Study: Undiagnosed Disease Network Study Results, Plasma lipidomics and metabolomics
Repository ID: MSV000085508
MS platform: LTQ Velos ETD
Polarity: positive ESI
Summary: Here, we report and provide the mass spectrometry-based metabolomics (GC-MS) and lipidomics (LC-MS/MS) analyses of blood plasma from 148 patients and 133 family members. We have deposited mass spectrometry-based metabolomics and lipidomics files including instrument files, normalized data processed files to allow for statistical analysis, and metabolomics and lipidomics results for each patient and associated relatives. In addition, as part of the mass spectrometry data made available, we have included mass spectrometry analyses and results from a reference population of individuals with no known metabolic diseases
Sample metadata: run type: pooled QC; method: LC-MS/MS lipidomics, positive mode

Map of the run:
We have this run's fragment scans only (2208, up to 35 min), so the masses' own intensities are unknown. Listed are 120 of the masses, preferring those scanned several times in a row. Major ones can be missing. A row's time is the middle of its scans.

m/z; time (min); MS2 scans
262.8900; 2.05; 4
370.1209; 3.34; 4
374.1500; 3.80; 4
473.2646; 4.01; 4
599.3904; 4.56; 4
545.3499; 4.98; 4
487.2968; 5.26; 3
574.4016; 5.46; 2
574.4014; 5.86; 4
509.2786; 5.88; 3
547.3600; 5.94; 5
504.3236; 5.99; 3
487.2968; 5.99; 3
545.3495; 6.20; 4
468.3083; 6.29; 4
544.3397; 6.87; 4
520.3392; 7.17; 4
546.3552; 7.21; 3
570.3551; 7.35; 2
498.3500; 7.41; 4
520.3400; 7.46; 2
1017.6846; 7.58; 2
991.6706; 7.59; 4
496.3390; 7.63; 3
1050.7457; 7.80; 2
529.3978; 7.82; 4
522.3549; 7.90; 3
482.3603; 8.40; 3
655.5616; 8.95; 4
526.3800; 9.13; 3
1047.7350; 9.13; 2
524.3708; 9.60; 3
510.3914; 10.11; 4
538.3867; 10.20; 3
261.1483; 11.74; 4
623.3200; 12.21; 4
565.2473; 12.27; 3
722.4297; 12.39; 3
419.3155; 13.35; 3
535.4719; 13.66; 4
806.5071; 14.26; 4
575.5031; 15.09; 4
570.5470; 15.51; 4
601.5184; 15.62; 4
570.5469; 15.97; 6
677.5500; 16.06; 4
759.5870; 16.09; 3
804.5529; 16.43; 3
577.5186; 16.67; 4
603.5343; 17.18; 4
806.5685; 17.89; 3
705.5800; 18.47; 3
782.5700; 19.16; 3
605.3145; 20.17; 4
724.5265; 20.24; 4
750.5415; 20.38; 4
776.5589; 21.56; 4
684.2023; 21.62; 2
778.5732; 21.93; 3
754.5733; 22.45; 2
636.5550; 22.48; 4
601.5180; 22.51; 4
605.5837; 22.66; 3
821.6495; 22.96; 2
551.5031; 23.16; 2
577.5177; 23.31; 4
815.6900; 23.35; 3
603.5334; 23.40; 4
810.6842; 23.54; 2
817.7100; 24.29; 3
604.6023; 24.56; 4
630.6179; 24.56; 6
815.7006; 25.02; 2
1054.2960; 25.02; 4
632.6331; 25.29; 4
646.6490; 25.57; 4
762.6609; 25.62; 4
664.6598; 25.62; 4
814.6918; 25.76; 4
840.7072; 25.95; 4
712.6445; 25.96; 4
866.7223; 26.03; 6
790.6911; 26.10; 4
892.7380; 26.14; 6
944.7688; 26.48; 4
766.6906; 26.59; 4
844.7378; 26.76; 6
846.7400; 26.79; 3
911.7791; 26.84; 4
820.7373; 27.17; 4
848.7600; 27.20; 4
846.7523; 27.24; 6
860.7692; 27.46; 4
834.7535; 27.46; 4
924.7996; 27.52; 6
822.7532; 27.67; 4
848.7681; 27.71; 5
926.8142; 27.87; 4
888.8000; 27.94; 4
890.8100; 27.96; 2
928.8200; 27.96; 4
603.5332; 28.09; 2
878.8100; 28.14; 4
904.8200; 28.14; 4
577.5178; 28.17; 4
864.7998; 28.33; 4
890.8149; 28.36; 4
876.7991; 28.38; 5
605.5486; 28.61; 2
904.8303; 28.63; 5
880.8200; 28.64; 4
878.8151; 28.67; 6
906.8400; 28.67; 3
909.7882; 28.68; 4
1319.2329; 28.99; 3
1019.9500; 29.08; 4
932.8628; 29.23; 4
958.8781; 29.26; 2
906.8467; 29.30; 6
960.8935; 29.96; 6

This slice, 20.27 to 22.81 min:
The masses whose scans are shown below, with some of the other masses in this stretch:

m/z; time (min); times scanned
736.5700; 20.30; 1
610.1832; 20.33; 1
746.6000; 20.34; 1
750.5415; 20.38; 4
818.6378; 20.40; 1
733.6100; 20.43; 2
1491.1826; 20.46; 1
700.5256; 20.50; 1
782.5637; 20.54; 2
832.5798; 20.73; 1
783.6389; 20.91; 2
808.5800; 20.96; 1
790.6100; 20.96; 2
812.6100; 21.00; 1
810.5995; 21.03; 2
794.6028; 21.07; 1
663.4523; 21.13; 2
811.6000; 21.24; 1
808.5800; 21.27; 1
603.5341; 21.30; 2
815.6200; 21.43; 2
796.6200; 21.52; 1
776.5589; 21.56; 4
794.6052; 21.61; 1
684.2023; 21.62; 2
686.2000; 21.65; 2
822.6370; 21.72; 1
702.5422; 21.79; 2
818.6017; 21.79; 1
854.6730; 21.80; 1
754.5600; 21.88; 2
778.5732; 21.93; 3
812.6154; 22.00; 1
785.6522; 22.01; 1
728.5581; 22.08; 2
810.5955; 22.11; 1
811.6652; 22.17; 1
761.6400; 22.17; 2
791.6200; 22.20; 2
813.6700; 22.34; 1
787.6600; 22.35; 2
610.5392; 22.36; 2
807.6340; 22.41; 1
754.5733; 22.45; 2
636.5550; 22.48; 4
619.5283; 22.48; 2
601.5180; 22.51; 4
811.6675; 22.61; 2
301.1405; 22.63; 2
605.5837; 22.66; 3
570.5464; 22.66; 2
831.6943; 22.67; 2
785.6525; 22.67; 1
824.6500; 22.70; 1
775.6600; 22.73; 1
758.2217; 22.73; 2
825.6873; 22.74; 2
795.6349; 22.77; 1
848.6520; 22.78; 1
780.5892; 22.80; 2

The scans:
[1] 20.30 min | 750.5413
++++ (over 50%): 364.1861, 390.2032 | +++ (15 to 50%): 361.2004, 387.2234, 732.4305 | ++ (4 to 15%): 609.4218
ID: Best ion formula, uncertain: C43H77NO7P+. Class: Glycerophospholipids. A better scan would help confirm this.
Peak assignments:
390.2032 = C18H33NO6P+

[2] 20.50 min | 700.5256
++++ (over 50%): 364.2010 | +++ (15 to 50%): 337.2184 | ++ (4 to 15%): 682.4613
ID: A weak lead: PE 34:1, C39H76NO8P, [M+H-H2O]+.

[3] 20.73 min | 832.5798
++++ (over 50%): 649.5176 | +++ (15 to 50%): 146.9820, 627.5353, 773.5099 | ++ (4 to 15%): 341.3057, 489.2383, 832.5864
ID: A weak lead: PC 38:4, C46H84NO8P, [M+Na]+.
Peak assignments:
832.5864 = C46H84NNaO8P+ precursor
773.5099 = C43H75NaO8P+ (loss of C3H9N)
627.5353 = C41H71O4+
489.2383 = C25H39NaO6P+
341.3057 = C21H41O3+
146.9820 = C2H5NaO4P+

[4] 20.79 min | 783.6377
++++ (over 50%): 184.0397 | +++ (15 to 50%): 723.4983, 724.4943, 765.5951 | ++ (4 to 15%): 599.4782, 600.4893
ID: Likely the lipid SM 40:3;O2 (C45H87N2O6P, [M+H]+). A better scan would help confirm this.
Peak assignments:
599.4782 = C35H68O5P+
184.0397 = C11H6NO2+

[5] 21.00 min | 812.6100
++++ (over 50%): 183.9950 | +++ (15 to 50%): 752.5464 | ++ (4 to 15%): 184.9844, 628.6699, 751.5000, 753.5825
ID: Best ion formula, uncertain: C44H88NNaO8P+. A better scan would help confirm this.

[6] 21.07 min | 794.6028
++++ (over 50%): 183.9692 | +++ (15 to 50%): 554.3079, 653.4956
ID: Best ion formula, uncertain: C46H85NO7P+. A better scan would help confirm this. Much of the strong signal is not assigned to this ion.

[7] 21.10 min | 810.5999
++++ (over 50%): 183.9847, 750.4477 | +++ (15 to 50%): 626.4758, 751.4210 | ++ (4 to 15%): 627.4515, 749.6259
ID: Composition C46H85NO8P+; not identified further. A better scan would help confirm this. Much of the strong signal is not assigned to this ion.

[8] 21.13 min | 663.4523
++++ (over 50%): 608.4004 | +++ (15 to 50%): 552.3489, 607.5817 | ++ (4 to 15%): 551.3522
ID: [M+H]+ of C42H63O4P, probably Tris(2,4-di-tert-butylphenyl)phosphate, CC(C)(C)c1ccc(OP(=O)(Oc2ccc(C(C)(C)C)cc2C(C)(C)C)Oc2ccc(C(C)(C)C)cc2C(C)(C)C)c(C(C)(C)C)c1. Class: Organic phosphoric acids and derivatives. A better scan would help confirm this.
Candidates for C42H63O4P [M+H]+, with the chance of each:
Tris(2,4-di-tert-butylphenyl)phosphate, CC(C)(C)c1ccc(OP(=O)(Oc2ccc(C(C)(C)C)cc2C(C)(C)C)Oc2ccc(C(C)(C)C)cc2C(C)(C)C)c(C(C)(C)C)c1 (78%)
other (22%)
Peak assignments:
608.4004 = C38H57O4P+•

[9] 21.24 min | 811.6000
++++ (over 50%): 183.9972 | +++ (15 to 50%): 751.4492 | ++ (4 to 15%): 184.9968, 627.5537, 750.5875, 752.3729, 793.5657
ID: Best ion formula, uncertain: C46H85NO8P+. The selected precursor is its M+1 isotope peak.

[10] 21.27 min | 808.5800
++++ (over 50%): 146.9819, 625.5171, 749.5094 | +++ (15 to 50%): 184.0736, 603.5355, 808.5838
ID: Best ion formula, uncertain: C44H84NNaO8P+. Class: Glycerophospholipids.
Peak assignments:
808.5838 = C44H84NNaO8P+ precursor
749.5094 = C41H75NaO8P+ (loss of C3H9N)
603.5355 = C39H71O4+
146.9819 = C2H5NaO4P+

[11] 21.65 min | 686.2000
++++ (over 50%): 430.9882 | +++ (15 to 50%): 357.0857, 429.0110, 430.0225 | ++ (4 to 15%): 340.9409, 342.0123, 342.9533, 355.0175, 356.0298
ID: Reads as siloxane background ion. A better scan would help confirm this.

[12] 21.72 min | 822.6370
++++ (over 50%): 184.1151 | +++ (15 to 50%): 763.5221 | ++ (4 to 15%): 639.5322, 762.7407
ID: Best ion formula, uncertain: C48H89NO7P+. A better scan would help confirm this. Much of the strong signal is not assigned to this ion.

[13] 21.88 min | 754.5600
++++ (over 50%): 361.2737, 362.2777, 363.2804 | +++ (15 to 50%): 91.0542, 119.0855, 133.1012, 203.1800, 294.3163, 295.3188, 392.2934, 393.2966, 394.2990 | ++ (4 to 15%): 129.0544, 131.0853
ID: Small ions: 133.1012 C10H13+, 131.0853 C10H11+, 129.0544 C6H9O3+, 119.0855 C9H11+, 91.0542 C7H7+.

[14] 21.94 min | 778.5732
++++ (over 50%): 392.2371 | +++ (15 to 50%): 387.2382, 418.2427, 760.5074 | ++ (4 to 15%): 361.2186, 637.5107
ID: Best ion formula, uncertain: C45H81NO7P+. A better scan would help confirm this.
Peak assignments:
392.2371 = C29H30N+

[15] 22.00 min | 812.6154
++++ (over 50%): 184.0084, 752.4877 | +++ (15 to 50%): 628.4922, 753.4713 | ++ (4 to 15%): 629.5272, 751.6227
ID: Best ion formula, uncertain: C46H87NO8P+. Much of the strong signal is not assigned to this ion.

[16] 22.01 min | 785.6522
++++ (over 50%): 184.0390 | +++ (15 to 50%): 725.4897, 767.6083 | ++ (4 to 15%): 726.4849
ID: Likely formula C45H89N2O6P ([M+H]+, ion C45H90N2O6P+).
Peak assignments:
184.0390 = C11H6NO2+

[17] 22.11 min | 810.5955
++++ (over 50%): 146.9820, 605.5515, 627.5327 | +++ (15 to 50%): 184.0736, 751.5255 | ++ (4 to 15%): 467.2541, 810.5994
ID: Best ion formula, uncertain: C44H86NNaO8P+. A better scan would help confirm this.
Peak assignments:
810.5994 = C44H86NNaO8P+ precursor
751.5255 = C41H77NaO8P+ (loss of C3H9N)
605.5515 = C39H73O4+
467.2541 = C23H41NaO6P+
146.9820 = C2H5NaO4P+

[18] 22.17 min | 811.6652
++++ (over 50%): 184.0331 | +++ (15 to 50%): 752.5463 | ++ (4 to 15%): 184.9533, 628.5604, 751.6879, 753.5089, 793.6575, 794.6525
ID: Best ion formula, uncertain: C47H92N2O6P+. A better scan would help confirm this. Much of the strong signal is not assigned to this ion.

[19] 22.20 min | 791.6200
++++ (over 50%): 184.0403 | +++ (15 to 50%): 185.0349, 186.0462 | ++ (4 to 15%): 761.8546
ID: Best ion formula, uncertain: C47H84NO8+.

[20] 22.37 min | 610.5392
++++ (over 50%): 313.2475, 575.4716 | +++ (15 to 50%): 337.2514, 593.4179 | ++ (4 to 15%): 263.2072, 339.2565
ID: Composition C37H72NO5+; not identified further. A better scan would help confirm this. Much of the strong signal is not assigned to this ion.

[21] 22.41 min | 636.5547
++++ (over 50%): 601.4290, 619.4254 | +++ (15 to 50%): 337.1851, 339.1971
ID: Composition C39H74NO5+; not identified further. A better scan would help confirm this. Much of the strong signal is not assigned to this ion.

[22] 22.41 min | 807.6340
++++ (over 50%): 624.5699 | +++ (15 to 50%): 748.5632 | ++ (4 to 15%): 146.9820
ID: A weak lead: SM 40:2;O2, C45H89N2O6P, [M+Na]+.
Peak assignments:
748.5632 = C42H80NNaO6P+ (loss of C3H9N)
146.9820 = C2H5NaO4P+

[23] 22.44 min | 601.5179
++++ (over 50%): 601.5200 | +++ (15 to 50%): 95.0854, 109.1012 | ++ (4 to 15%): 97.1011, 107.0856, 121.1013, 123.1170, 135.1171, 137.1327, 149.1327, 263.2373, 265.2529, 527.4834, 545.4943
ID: Best ion formula, uncertain: C39H69O4+.
Peak assignments:
601.5200 = C39H69O4+ precursor
545.4943 = C36H65O3+ (loss of C3H4O)
527.4834 = C36H63O2+ (loss of C3H6O2)
265.2529 = C18H33O+
263.2373 = C18H31O+
149.1327 = C11H17+
137.1327 = C10H17+
135.1171 = C10H15+
123.1170 = C9H15+
121.1013 = C9H13+
109.1012 = C8H13+
107.0856 = C8H11+
97.1011 = C7H13+
95.0854 = C7H11+

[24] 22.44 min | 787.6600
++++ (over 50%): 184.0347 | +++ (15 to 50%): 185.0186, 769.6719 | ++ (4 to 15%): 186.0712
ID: Best ion formula, uncertain: C45H90N2O6P+. The selected precursor is its M+2 isotope peak.

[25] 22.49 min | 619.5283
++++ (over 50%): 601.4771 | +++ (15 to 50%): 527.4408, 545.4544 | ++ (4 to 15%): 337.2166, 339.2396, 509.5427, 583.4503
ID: Best ion formula, uncertain: C39H71O5+. This ion alone may not settle the call. Much of the strong signal is not assigned to this ion.

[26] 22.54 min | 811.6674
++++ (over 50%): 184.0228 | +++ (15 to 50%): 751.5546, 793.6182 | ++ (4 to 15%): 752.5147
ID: Best ion formula, uncertain: C47H92N2O6P+. A better scan would help confirm this.

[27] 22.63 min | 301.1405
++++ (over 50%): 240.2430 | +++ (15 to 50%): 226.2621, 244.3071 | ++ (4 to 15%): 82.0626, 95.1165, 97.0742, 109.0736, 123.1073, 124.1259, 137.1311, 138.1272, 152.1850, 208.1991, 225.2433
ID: Best ion formula, uncertain: C16H22NaO4+. A better scan would help confirm this. Much of the strong signal is not assigned to this ion.

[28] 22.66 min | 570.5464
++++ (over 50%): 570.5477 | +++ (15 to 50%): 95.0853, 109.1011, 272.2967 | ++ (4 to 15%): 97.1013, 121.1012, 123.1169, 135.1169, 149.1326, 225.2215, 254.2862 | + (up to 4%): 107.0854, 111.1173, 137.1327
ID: Small ions: 149.1326 C11H17+, 137.1327 C10H17+, 135.1169 C10H15+, 123.1169 C9H15+, 121.1012 C9H13+, 111.1173 C8H15+, 109.1011 C8H13+, 107.0854 C8H11+, 97.1013 C7H13+, 95.0853 C7H11+.

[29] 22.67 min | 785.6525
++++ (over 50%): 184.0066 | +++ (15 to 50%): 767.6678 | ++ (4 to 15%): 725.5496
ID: Likely the lipid SM 40:2;O2 (C45H89N2O6P, [M+H]+). A better scan would help confirm this.

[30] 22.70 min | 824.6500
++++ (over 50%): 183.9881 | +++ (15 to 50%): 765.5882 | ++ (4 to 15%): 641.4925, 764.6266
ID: Best ion formula, uncertain: C48H91NO7P+. A better scan would help confirm this.

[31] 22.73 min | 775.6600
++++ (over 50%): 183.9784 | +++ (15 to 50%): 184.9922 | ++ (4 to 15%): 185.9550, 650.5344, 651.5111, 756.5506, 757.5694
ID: Best ion formula, uncertain: C44H90N2O6P+. The selected precursor is its M+2 isotope peak.

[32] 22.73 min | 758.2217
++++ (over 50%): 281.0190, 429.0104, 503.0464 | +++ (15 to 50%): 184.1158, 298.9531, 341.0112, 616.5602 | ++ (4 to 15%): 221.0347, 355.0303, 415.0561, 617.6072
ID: Reads as siloxane background ion. A better scan would help confirm this.

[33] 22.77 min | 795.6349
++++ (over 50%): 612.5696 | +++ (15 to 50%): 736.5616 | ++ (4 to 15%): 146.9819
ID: Likely formula C44H89N2O6P ([M+Na]+, ion C44H89N2NaO6P+). Class: Sphingolipids.
Peak assignments:
736.5616 = C41H80NNaO6P+ (loss of C3H9N)
146.9819 = C2H5NaO4P+

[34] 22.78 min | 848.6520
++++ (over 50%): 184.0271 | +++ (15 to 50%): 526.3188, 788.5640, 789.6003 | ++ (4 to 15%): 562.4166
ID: Best ion formula, uncertain: C50H91NO7P+. A better scan would help confirm this.

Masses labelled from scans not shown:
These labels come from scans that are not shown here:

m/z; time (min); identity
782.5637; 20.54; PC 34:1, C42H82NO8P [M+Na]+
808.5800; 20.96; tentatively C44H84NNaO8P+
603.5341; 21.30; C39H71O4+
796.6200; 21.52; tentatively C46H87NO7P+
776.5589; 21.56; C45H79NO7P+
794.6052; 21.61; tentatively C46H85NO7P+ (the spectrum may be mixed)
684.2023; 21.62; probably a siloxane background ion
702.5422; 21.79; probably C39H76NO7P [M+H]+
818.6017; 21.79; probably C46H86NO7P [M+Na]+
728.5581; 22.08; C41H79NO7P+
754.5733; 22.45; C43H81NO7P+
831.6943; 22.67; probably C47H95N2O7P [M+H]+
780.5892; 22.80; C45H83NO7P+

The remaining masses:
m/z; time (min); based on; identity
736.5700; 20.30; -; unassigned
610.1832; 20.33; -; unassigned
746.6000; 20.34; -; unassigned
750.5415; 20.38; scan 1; tentatively C43H77NO7P+
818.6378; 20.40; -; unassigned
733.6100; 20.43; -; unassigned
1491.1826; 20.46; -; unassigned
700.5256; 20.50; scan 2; tentatively PE 34:1, C39H76NO8P [M+H-H2O]+
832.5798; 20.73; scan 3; tentatively PC 38:4, C46H84NO8P [M+Na]+
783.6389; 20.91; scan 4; likely SM 40:3;O2, C45H87N2O6P [M+H]+
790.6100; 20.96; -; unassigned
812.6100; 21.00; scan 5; tentatively C44H88NNaO8P+
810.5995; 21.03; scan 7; probably C46H85NO8P+ (the spectrum may be mixed)
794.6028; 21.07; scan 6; tentatively C46H85NO7P+ (the spectrum may be mixed)
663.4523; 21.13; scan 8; likely Tris(2,4-di-tert-butylphenyl)phosphate, C42H63O4P [M+H]+, usually a lab contaminant
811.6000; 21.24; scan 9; perhaps an isotope peak of C46H85NO8P+
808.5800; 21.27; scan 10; tentatively C44H84NNaO8P+
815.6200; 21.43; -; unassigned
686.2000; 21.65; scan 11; probably a siloxane background ion
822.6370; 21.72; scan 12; tentatively C48H89NO7P+ (the spectrum may be mixed)
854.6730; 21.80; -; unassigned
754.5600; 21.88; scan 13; unassigned
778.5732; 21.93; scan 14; tentatively C45H81NO7P+
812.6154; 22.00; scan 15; tentatively C46H87NO8P+ (the spectrum may be mixed)
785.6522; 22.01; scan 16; probably C45H89N2O6P [M+H]+
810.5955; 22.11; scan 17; tentatively C44H86NNaO8P+
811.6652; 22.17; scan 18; tentatively C47H92N2O6P+ (the spectrum may be mixed)
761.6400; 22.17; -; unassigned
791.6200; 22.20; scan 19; perhaps an isotope peak of C47H84NO8+
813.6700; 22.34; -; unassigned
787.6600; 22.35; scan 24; perhaps an isotope peak of C45H90N2O6P+
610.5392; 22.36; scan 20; probably C37H72NO5+ (the spectrum may be mixed)
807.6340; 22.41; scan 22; tentatively SM 40:2;O2, C45H89N2O6P [M+Na]+
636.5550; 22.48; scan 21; probably C39H74NO5+ (the spectrum may be mixed)
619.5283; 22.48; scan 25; tentatively C39H71O5+ (the spectrum may be mixed)
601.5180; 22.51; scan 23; tentatively C39H69O4+
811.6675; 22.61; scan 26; tentatively C47H92N2O6P+
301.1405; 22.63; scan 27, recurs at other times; tentatively C16H22NaO4+ (the spectrum may be mixed) (perhaps background, or a peak's tail)
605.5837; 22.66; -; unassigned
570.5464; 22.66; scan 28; unassigned
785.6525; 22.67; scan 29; likely SM 40:2;O2, C45H89N2O6P [M+H]+
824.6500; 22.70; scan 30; tentatively C48H91NO7P+
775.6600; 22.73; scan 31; perhaps an isotope peak of C44H90N2O6P+
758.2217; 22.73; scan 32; probably a siloxane background ion
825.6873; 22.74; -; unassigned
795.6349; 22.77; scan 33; probably C44H89N2O6P [M+Na]+
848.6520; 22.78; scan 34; tentatively C50H91NO7P+